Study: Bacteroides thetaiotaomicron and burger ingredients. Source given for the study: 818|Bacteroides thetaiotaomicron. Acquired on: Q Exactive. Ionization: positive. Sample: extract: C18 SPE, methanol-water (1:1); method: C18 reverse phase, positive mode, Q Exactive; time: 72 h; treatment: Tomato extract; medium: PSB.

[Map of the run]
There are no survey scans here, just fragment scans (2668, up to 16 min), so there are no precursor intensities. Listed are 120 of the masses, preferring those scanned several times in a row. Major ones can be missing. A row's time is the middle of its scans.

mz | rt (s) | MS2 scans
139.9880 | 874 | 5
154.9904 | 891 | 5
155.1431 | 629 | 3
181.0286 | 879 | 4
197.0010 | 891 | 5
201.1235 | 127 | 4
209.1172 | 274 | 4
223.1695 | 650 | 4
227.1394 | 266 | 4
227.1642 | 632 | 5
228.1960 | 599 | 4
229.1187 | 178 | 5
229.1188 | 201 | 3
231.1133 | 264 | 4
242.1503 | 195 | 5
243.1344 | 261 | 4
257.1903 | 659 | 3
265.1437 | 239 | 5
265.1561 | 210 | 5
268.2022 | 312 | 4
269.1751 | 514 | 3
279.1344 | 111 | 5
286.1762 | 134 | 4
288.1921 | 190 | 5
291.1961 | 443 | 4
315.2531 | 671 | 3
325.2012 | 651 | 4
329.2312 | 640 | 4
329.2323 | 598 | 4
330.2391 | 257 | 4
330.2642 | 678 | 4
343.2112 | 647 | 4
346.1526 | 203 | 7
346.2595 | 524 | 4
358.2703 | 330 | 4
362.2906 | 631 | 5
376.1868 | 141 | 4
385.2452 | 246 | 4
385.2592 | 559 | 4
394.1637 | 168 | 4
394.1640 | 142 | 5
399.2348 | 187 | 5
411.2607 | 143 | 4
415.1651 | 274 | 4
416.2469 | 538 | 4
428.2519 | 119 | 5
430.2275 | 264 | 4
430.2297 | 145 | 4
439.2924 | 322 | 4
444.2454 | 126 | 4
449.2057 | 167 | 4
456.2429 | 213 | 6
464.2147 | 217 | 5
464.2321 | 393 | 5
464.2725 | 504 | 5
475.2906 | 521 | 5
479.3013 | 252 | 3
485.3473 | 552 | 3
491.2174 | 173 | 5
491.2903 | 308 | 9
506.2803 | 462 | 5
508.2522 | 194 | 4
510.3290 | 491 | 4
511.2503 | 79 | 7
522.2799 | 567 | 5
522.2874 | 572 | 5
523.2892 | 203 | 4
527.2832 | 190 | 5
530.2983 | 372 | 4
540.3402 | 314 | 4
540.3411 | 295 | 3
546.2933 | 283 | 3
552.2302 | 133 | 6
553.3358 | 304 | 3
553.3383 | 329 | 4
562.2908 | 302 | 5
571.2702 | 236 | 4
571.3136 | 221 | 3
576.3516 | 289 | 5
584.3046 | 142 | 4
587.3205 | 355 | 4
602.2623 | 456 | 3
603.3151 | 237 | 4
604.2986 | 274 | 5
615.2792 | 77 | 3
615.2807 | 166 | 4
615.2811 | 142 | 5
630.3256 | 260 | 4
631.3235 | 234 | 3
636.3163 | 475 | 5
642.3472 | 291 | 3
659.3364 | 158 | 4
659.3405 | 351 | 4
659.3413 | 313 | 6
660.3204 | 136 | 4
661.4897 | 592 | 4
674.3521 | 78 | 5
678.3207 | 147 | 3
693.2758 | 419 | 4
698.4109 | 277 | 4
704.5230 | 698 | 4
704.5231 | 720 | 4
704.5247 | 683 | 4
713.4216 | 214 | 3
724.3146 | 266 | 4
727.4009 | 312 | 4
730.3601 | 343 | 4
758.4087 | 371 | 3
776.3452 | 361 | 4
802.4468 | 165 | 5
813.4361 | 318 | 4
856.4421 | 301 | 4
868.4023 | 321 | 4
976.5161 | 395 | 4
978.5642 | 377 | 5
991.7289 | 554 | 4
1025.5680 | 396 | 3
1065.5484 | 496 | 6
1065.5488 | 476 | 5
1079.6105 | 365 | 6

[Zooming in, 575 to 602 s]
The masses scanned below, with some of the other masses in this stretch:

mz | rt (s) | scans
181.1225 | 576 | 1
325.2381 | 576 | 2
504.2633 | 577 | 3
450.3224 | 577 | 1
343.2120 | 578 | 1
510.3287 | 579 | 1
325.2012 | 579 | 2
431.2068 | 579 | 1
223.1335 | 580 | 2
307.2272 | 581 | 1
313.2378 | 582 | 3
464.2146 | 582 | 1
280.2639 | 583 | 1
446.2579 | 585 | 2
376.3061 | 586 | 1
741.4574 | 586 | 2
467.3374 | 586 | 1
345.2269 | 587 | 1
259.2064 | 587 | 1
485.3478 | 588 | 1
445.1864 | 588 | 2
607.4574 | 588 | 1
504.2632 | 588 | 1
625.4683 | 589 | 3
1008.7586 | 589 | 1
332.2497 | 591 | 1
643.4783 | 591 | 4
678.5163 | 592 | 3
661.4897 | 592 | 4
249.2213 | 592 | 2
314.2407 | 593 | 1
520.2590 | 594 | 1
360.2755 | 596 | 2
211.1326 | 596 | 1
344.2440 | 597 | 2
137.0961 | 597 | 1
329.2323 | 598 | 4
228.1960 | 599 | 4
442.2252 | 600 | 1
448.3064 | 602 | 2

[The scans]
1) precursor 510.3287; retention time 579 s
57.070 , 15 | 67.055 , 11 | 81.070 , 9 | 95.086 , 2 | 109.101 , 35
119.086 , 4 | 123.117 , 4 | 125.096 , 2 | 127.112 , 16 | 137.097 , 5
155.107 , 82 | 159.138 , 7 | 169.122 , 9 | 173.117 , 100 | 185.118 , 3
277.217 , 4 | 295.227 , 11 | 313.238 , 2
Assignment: Likely formula C24H44O10 ([M+NH4]+, ion C24H48NO10+).
Peak formulas, by exact mass:
- 277.217 = C18H29O2+
- 173.117 = C9H17O3+
- 169.122 = C10H17O2+
- 159.138 = C9H19O2+
- 155.107 = C9H15O2+
- 137.097 = C9H13O+
- 127.112 = C8H15O+
- 109.101 = C8H13+
- 81.070 = C6H9+
- 67.055 = C5H7+
- 57.070 = C4H9+

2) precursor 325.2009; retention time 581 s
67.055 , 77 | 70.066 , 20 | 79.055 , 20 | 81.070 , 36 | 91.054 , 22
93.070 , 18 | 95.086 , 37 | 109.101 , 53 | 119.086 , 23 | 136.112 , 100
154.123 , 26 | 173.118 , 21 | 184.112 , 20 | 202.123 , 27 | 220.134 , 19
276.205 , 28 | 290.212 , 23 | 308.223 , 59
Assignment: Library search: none. No formula scored well. Low-mass fragments fit 173.118 C9H17O3+, 154.123 C9H16NO+, 136.112 C9H14N+, 119.086 C9H11+, 109.101 C8H13+, 95.086 C7H11+, 93.070 C7H9+, 91.054 C7H7+, 81.070 C6H9+, 79.055 C6H7+, 70.066 C4H8N+, 67.055 C5H7+.

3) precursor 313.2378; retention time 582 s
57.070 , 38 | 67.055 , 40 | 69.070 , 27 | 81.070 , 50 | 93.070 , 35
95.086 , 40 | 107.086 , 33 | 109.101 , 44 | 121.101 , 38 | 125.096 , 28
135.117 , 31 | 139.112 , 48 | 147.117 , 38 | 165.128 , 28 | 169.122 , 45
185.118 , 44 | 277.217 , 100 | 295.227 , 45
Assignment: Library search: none. No formula scored well. Precursor loses H2O to 295.227, 2 H2O to 277.217. Low-mass fragments fit 169.122 C10H17O2+, 165.128 C11H17O+, 139.112 C9H15O+, 135.117 C10H15+, 125.096 C8H13O+, 121.101 C9H13+, 109.101 C8H13+, 107.086 C8H11+, 95.086 C7H11+, 93.070 C7H9+, 81.070 C6H9+, 69.070 C5H9+, 67.055 C5H7+, 57.070 C4H9+.

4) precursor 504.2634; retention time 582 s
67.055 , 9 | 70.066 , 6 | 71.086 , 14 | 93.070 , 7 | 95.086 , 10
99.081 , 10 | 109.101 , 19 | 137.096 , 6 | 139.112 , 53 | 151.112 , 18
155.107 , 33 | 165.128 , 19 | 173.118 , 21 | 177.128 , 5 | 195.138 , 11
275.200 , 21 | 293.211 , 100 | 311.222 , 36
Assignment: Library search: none. Tentative formulas, best first: C24H42NO8S+, score 0.54. If C24H42NO8S+: peaks explained: 311.222 C18H31O4+, 293.211 C18H29O3+, 275.200 C18H27O2+, 195.138 C12H19O2+, 177.128 C12H17O+, 173.118 C9H17O3+, 165.128 C11H17O+, 155.107 C9H15O2+, 151.112 C10H15O+, 139.112 C9H15O+, 137.096 C9H13O+, 109.101 C8H13+, 99.081 C6H11O+, 95.086 C7H11+, 93.070 C7H9+, 71.086 C5H11+, 67.055 C5H7+.

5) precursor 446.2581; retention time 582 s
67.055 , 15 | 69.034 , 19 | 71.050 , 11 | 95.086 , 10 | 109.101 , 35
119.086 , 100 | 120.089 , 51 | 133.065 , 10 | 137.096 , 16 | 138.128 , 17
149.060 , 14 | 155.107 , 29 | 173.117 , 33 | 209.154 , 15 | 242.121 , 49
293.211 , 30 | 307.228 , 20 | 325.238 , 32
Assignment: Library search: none. No formula scored well. Low-mass fragments fit 173.117 C9H17O3+, 155.107 C9H15O2+, 138.128 C9H16N+, 137.096 C9H13O+, 119.086 C9H11+, 109.101 C8H13+, 95.086 C7H11+, 71.050 C4H7O+, 69.034 C4H5O+, 67.055 C5H7+.

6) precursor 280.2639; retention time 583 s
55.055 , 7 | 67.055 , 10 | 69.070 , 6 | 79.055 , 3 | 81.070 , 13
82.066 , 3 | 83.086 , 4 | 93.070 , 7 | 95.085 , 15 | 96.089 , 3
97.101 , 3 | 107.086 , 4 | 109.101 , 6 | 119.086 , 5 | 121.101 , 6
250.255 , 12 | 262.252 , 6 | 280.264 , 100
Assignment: A weak lead: SPB 18:2;O2, C18H35NO2, [M+H-H2O]+.
Peak formulas, by exact mass:
- 280.264 = C18H34NO+ (precursor)
- 121.101 = C9H13+ (C9H21NO lost)
- 119.086 = C9H11+
- 109.101 = C8H13+ (C10H21NO lost)
- 107.086 = C8H11+ (C10H23NO lost)
- 97.101 = C7H13+ (C11H21NO lost)
- 95.085 = C7H11+ (C11H23NO lost)
- 93.070 = C7H9+ (C11H25NO lost)
- 83.086 = C6H11+ (C12H23NO lost)
- 82.066 = C5H8N+ (C13H26O lost)
- 81.070 = C6H9+ (C12H25NO lost)
- 79.055 = C6H7+
- 69.070 = C5H9+
- 67.055 = C5H7+
- 55.055 = C4H7+

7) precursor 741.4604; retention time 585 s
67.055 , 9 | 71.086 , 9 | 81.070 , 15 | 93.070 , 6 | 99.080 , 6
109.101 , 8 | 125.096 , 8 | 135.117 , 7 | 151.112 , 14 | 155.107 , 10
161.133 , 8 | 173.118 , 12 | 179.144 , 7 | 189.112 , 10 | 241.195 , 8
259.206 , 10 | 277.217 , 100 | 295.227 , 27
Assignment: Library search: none. Tentative formulas, best first: C43H65O10+, score 0.10. Low-mass fragments fit 173.118 C9H17O3+, 161.133 C12H17+, 155.107 C9H15O2+, 151.112 C10H15O+, 135.117 C10H15+, 125.096 C8H13O+, 109.101 C8H13+, 99.080 C6H11O+, 93.070 C7H9+, 81.070 C6H9+, 71.086 C5H11+, 67.055 C5H7+.

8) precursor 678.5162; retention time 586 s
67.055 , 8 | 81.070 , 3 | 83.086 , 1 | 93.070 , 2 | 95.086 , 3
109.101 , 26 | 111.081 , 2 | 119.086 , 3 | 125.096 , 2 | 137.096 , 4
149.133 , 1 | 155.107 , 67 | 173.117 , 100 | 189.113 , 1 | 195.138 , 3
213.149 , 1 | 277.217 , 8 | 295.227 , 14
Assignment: Ion formula probably C36H72NO10+.
Peak formulas, by exact mass:
- 295.227 = C18H31O3+
- 277.217 = C18H29O2+
- 173.117 = C9H17O3+
- 155.107 = C9H15O2+
- 109.101 = C8H13+
- 67.055 = C5H7+

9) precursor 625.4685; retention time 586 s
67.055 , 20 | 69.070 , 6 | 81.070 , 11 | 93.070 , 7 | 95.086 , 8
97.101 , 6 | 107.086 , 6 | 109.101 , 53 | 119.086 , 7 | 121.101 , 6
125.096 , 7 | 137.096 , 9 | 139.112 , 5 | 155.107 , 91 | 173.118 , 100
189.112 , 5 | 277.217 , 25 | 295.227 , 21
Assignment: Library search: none. Tentative formulas, best first: C36H65O8+, score 0.86. The first would be C36H64O8 as [M+H]+. If C36H65O8+: fragment formulas: 295.227 C18H31O3+, 277.217 C18H29O2+, 189.112 C9H17O4+, 173.118 C9H17O3+, 155.107 C9H15O2+, 139.112 C9H15O+, 137.096 C9H13O+, 125.096 C8H13O+, 121.101 C9H13+, 119.086 C9H11+, 109.101 C8H13+, 107.086 C8H11+, 97.101 C7H13+, 95.086 C7H11+, 93.070 C7H9+, 81.070 C6H9+, 69.070 C5H9+, 67.055 C5H7+.

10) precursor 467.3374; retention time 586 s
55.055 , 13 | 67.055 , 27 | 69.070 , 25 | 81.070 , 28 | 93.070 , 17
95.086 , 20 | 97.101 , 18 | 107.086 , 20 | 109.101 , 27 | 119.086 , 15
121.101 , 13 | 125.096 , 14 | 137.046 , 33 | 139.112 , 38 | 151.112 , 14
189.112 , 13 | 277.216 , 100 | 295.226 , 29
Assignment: Ion formula probably C27H47O6+.
Peak formulas, by exact mass:
- 277.216 = C18H29O2+ (C9H18O4 lost)
- 189.112 = C9H17O4+
- 151.112 = C10H15O+
- 139.112 = C9H15O+
- 125.096 = C8H13O+
- 121.101 = C9H13+
- 119.086 = C9H11+
- 109.101 = C8H13+
- 107.086 = C8H11+
- 97.101 = C7H13+
- 95.086 = C7H11+
- 93.070 = C7H9+
- 81.070 = C6H9+
- 69.070 = C5H9+
- 67.055 = C5H7+
- 55.055 = C4H7+

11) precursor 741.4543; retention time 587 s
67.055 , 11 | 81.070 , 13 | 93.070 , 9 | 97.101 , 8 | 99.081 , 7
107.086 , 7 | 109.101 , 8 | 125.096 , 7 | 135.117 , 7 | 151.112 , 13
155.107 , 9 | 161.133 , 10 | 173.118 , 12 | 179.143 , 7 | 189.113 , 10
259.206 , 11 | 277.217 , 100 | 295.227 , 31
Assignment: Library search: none. Tentative formulas, best first: C38H65N2O12+, score 0.20; C41H66NaO10+, score 0.09. Low-mass fragments fit 173.118 C9H17O3+, 155.107 C9H15O2+, 151.112 C10H15O+, 135.117 C10H15+, 125.096 C8H13O+, 109.101 C8H13+, 107.086 C8H11+, 99.081 C6H11O+, 97.101 C7H13+, 93.070 C7H9+, 81.070 C6H9+, 67.055 C5H7+.

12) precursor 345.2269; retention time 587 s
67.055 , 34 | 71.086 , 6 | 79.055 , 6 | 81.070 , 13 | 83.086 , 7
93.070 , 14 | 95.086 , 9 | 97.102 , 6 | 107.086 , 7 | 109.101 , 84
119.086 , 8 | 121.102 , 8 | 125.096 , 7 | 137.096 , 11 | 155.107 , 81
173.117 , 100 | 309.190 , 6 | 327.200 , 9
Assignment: Possibly a dimer of the ion at 173.117. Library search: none. Tentative formulas, best first: C18H33O6+, score 0.76. The first would be C18H32O6 as [M+H]+. If C18H33O6+: fragment formulas: 173.117 C9H17O3+, 155.107 C9H15O2+, 137.096 C9H13O+, 125.096 C8H13O+, 121.102 C9H13+, 119.086 C9H11+, 109.101 C8H13+, 107.086 C8H11+, 97.102 C7H13+, 95.086 C7H11+, 93.070 C7H9+, 83.086 C6H11+, 81.070 C6H9+, 79.055 C6H7+, 71.086 C5H11+, 67.055 C5H7+.

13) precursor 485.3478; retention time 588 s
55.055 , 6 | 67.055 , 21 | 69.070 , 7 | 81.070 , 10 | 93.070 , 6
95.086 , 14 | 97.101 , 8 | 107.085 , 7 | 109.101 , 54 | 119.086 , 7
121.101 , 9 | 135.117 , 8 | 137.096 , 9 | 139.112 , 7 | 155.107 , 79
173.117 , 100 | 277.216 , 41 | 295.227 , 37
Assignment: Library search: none. Tentative formulas, best first: C27H49O7+, score 0.87. The first would be C27H48O7 as [M+H]+. If C27H49O7+: peaks explained: 295.227 C18H31O3+, 277.216 C18H29O2+, 173.117 C9H17O3+, 155.107 C9H15O2+, 139.112 C9H15O+, 137.096 C9H13O+, 135.117 C10H15+, 121.101 C9H13+, 119.086 C9H11+, 109.101 C8H13+, 107.085 C8H11+, 97.101 C7H13+, 95.086 C7H11+, 93.070 C7H9+, 81.070 C6H9+, 69.070 C5H9+, 67.055 C5H7+, 55.055 C4H7+.

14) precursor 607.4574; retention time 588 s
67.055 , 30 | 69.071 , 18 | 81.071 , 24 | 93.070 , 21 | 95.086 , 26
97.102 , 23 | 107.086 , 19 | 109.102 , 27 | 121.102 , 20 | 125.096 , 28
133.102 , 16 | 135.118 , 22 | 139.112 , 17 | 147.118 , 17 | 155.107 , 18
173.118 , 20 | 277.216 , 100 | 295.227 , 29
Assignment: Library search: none. Tentative formulas, best first: C36H63O7+, score 0.85. The first would be C36H62O7 as [M+H]+. If C36H63O7+: peaks explained: 295.227 C18H31O3+, 277.216 C18H29O2+, 173.118 C9H17O3+, 155.107 C9H15O2+, 147.118 C11H15+, 139.112 C9H15O+, 135.118 C10H15+, 133.102 C10H13+, 125.096 C8H13O+, 121.102 C9H13+, 109.102 C8H13+, 107.086 C8H11+, 97.102 C7H13+, 95.086 C7H11+, 93.070 C7H9+, 81.071 C6H9+, 69.071 C5H9+, 67.055 C5H7+.

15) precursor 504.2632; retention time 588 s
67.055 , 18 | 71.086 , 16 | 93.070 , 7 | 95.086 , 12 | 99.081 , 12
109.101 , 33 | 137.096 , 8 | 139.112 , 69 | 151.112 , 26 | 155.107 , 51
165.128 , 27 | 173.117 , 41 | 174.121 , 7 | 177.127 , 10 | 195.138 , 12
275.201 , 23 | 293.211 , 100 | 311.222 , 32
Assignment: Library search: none. Tentative formulas, best first: C24H42NO8S+, score 0.84. If C24H42NO8S+: assigned ions: 311.222 C18H31O4+, 293.211 C18H29O3+, 275.201 C18H27O2+, 195.138 C12H19O2+, 177.127 C12H17O+, 173.117 C9H17O3+, 165.128 C11H17O+, 155.107 C9H15O2+, 151.112 C10H15O+, 139.112 C9H15O+, 137.096 C9H13O+, 109.101 C8H13+, 99.081 C6H11O+, 95.086 C7H11+, 93.070 C7H9+, 71.086 C5H11+, 67.055 C5H7+.

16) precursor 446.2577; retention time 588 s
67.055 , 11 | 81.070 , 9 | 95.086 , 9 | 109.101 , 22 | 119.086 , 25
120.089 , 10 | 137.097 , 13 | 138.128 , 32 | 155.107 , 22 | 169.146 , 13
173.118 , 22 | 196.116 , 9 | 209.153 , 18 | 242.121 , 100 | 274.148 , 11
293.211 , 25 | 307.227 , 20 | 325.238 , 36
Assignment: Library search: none. Tentative formulas, best first: C22H40NO6S+, score 0.83. If C22H40NO6S+: fragment formulas: 325.238 C19H33O4+, 307.227 C19H31O3+, 293.211 C18H29O3+, 274.148 C13H24NO3S+, 242.121 C12H20NO2S+, 209.153 C13H21O2+, 196.116 C11H18NS+, 173.118 C9H17O3+, 155.107 C9H15O2+, 138.128 C9H16N+, 137.097 C9H13O+, 119.086 C9H11+, 109.101 C8H13+, 95.086 C7H11+, 81.070 C6H9+, 67.055 C5H7+.

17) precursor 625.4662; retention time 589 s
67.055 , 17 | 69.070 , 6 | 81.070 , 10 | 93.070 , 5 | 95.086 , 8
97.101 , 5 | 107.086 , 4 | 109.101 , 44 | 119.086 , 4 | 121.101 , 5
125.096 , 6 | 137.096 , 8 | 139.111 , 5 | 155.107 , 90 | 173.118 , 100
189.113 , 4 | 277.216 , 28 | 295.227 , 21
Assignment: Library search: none. Tentative formulas, best first: C36H65O8+, score 0.33. Low-mass fragments fit 173.118 C9H17O3+, 155.107 C9H15O2+, 137.096 C9H13O+, 125.096 C8H13O+, 109.101 C8H13+, 97.101 C7H13+, 95.086 C7H11+, 93.070 C7H9+, 81.070 C6H9+, 69.070 C5H9+, 67.055 C5H7+.

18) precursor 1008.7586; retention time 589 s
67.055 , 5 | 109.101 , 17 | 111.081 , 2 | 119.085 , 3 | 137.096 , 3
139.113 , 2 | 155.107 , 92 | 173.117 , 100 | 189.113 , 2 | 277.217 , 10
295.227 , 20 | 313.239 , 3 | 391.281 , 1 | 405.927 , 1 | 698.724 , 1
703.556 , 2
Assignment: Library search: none. No formula scored well. Low-mass fragments fit 173.117 C9H17O3+, 155.107 C9H15O2+, 109.101 C8H13+.

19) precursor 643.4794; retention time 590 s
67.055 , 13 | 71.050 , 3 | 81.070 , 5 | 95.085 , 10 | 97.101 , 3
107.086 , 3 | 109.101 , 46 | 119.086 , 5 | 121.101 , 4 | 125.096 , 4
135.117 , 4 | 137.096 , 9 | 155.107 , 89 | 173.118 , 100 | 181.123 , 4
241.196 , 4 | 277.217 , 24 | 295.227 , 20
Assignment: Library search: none. Tentative formulas, best first: C36H67O9+, score 0.79. The first would be C36H66O9 as [M+H]+. If C36H67O9+: fragments: 295.227 C18H31O3+, 277.217 C18H29O2+, 241.196 C18H25+, 181.123 C11H17O2+, 173.118 C9H17O3+, 155.107 C9H15O2+, 137.096 C9H13O+, 135.117 C10H15+, 119.086 C9H11+, 109.101 C8H13+, 95.085 C7H11+, 81.070 C6H9+, 67.055 C5H7+.

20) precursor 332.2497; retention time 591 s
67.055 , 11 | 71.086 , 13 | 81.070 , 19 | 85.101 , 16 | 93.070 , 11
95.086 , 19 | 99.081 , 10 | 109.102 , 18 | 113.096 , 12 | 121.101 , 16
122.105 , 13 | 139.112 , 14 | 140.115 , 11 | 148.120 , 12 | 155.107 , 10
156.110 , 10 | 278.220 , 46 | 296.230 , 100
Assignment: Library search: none. No formula scored well. Low-mass fragments fit 121.101 C9H13+, 113.096 C7H13O+, 109.102 C8H13+, 99.081 C6H11O+, 95.086 C7H11+, 93.070 C7H9+, 85.101 C6H13+, 81.070 C6H9+, 71.086 C5H11+, 67.055 C5H7+.

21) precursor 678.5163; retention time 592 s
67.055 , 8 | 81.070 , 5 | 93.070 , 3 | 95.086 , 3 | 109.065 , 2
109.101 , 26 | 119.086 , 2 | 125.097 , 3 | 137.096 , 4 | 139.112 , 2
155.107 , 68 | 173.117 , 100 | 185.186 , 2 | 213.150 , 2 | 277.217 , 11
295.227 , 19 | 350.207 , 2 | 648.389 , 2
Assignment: Ion formula probably C36H72NO10+.
Peak formulas, by exact mass:
- 295.227 = C18H31O3+
- 277.217 = C18H29O2+
- 173.117 = C9H17O3+
- 155.107 = C9H15O2+
- 137.096 = C9H13O+
- 109.101 = C8H13+
- 81.070 = C6H9+
- 67.055 = C5H7+

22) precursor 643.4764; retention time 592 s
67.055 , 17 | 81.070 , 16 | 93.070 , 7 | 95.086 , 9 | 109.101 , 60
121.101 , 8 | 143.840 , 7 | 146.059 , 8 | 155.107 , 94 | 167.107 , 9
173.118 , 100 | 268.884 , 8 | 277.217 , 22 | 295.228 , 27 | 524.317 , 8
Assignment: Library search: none. Tentative formulas, best first: C34H68NaO9+, score 0.29; C36H67O9+, score 0.08. Low-mass fragments fit 173.118 C9H17O3+, 155.107 C9H15O2+, 121.101 C9H13+, 109.101 C8H13+, 95.086 C7H11+, 93.070 C7H9+, 81.070 C6H9+, 67.055 C5H7+.

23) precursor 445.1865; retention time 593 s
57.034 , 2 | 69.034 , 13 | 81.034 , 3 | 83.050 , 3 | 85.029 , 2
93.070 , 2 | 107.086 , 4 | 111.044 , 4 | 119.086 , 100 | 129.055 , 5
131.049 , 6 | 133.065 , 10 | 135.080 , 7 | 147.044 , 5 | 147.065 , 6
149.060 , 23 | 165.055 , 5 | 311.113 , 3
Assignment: Likely formula C24H28O8 ([M+H]+, ion C24H29O8+).
Peak formulas, by exact mass:
- 165.055 = C9H9O3+
- 149.060 = C9H9O2+
- 147.065 = C6H11O4+
- 147.044 = C9H7O2+
- 135.080 = C9H11O+
- 133.065 = C9H9O+
- 131.049 = C9H7O+
- 129.055 = C6H9O3+
- 119.086 = C9H11+
- 69.034 = C4H5O+

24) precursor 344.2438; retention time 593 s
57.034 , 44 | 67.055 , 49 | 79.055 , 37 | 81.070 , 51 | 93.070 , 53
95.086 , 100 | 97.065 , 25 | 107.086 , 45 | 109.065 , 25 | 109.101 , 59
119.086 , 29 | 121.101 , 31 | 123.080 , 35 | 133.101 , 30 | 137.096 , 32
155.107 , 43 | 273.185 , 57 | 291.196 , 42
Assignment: A weak lead: FA 18:3;O3, C18H30O5, [M+NH4]+.
Peak formulas, by exact mass:
- 291.196 = C18H27O3+ (2 H2O + NH3 lost)
- 273.185 = C18H25O2+
- 155.107 = C9H15O2+ (C9H19NO3 lost)
- 137.096 = C9H13O+
- 133.101 = C10H13+
- 123.080 = C8H11O+
- 121.101 = C9H13+
- 119.086 = C9H11+
- 109.101 = C8H13+
- 109.065 = C7H9O+
- 107.086 = C8H11+
- 97.065 = C6H9O+
- 95.086 = C7H11+
- 93.070 = C7H9+
- 81.070 = C6H9+
- 79.055 = C6H7+
- 67.055 = C5H7+
- 57.034 = C3H5O+

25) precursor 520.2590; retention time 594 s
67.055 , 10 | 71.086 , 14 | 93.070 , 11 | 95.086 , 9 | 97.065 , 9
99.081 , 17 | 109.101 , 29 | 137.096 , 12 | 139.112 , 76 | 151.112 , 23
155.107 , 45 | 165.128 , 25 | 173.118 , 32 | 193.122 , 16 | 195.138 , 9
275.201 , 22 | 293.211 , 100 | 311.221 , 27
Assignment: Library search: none. Tentative formulas, best first: C24H42NO9S+, score 0.14. Low-mass fragments fit 173.118 C9H17O3+, 165.128 C11H17O+, 155.107 C9H15O2+, 151.112 C10H15O+, 139.112 C9H15O+, 137.096 C9H13O+, 109.101 C8H13+, 99.081 C6H11O+, 97.065 C6H9O+, 95.086 C7H11+, 93.070 C7H9+, 71.086 C5H11+, 67.055 C5H7+.

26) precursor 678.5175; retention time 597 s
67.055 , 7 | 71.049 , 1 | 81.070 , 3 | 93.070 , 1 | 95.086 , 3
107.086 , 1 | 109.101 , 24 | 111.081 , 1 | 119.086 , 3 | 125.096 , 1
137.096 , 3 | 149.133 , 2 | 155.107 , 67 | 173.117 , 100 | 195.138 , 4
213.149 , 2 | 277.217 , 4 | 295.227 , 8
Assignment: Ion formula probably C36H72NO10+.
Peak formulas, by exact mass:
- 295.227 = C18H31O3+
- 277.217 = C18H29O2+
- 195.138 = C12H19O2+
- 173.117 = C9H17O3+
- 155.107 = C9H15O2+
- 109.101 = C8H13+
- 67.055 = C5H7+

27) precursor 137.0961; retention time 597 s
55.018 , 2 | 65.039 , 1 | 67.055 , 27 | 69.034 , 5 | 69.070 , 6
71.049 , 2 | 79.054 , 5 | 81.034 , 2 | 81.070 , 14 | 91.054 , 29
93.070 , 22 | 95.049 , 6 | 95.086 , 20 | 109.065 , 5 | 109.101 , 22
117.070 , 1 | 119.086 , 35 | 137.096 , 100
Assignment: Ion formula C9H13O+; adduct and structure open.
Peak formulas, by exact mass:
- 137.096 = C9H13O+ (precursor)
- 119.086 = C9H11+ (H2O lost)
- 109.101 = C8H13+ (CO lost)
- 109.065 = C7H9O+ (C2H4 lost)
- 95.086 = C7H11+ (C2H2O lost)
- 95.049 = C6H7O+ (C3H6 lost)
- 93.070 = C7H9+ (C2H4O lost)
- 91.054 = C7H7+ (C2H6O lost)
- 81.070 = C6H9+ (C3H4O lost)
- 81.034 = C5H5O+ (C4H8 lost)
- 79.054 = C6H7+ (C3H6O lost)
- 71.049 = C4H7O+ (C5H6 lost)
- 69.070 = C5H9+ (C4H4O lost)
- 69.034 = C4H5O+ (C5H8 lost)
- 67.055 = C5H7+ (C4H6O lost)
- 55.018 = C3H3O+ (C6H10 lost)

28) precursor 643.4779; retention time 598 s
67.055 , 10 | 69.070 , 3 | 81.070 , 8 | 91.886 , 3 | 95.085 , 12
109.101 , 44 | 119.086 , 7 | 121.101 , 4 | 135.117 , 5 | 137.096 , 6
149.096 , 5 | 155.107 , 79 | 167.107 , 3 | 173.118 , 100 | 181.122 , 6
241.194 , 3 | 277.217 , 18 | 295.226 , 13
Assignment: Ion formula probably C36H67O9+. Another ion of the same compound would help confirm this.
Peak formulas, by exact mass:
- 295.226 = C18H31O3+
- 277.217 = C18H29O2+
- 181.122 = C11H17O2+
- 173.118 = C9H17O3+
- 155.107 = C9H15O2+
- 149.096 = C10H13O+
- 137.096 = C9H13O+
- 135.117 = C10H15+
- 119.086 = C9H11+
- 109.101 = C8H13+
- 95.085 = C7H11+
- 81.070 = C6H9+
- 67.055 = C5H7+

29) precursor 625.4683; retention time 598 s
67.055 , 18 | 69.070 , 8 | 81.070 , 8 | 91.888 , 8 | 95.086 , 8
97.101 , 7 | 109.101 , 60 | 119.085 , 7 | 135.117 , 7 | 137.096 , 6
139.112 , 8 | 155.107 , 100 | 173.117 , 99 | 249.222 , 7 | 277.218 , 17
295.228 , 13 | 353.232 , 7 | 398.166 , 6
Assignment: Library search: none. Tentative formulas, best first: C36H65O8+, score 0.78. The first would be C36H64O8 as [M+H]+. If C36H65O8+: assigned product ions: 353.232 C20H33O5+, 295.228 C18H31O3+, 249.222 C17H29O+, 173.117 C9H17O3+, 155.107 C9H15O2+, 139.112 C9H15O+, 137.096 C9H13O+, 135.117 C10H15+, 119.085 C9H11+, 109.101 C8H13+, 97.101 C7H13+, 95.086 C7H11+, 81.070 C6H9+, 69.070 C5H9+, 67.055 C5H7+.

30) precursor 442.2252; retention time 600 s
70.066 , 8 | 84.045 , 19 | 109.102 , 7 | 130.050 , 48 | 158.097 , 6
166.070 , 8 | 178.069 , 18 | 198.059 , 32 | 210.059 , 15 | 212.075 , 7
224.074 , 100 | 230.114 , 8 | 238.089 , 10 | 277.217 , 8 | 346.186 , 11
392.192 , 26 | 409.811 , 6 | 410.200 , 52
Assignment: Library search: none. No formula scored well. Low-mass fragments fit 130.050 C5H8NO3+, 109.102 C8H13+, 84.045 C4H6NO+, 70.066 C4H8N+.

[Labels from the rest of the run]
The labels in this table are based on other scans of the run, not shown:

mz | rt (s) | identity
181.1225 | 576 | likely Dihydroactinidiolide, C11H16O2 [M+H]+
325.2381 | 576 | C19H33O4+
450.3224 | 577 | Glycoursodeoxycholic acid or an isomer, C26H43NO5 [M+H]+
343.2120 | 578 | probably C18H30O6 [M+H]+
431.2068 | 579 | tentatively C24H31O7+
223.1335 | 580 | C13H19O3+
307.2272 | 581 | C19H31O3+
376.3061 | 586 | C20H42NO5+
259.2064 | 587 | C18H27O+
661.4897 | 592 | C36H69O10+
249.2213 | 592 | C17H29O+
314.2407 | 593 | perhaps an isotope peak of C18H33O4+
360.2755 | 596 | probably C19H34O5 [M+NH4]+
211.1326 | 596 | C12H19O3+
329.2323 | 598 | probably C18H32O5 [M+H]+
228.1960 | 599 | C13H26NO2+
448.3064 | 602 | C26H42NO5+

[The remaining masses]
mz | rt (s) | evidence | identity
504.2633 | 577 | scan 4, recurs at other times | unknown (perhaps background, or a peak's tail)
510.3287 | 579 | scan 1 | probably C24H44O10 [M+NH4]+
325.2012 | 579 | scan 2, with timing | probably [M+H-H2O]+ of the molecule that gives 343.2120 (C18H30O6)
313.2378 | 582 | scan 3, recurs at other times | unknown (perhaps background, or a peak's tail)
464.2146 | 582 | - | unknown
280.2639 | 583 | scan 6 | tentatively SPB 18:2;O2, C18H35NO2 [M+H-H2O]+
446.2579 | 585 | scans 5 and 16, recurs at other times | unknown (perhaps background, or a peak's tail)
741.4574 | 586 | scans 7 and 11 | unknown
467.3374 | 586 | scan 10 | tentatively C27H47O6+
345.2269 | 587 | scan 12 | unknown
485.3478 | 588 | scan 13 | unknown
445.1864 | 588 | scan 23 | probably C24H28O8 [M+H]+
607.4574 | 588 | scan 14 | unknown
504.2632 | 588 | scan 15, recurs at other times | unknown (perhaps background, or a peak's tail)
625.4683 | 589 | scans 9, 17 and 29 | unknown
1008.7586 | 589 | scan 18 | unknown
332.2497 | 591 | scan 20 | unknown
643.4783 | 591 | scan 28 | tentatively C36H67O9+
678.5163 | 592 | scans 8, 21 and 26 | tentatively C36H72NO10+
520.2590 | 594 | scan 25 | unknown
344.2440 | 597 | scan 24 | tentatively FA 18:3;O3, C18H30O5 [M+NH4]+
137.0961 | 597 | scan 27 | C9H13O+
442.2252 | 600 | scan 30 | unknown

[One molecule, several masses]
- At 578 s, 2 masses probably come from one molecule, C18H30O6: 343.2120 [M+H]+ and 325.2012 [M+H-H2O]+.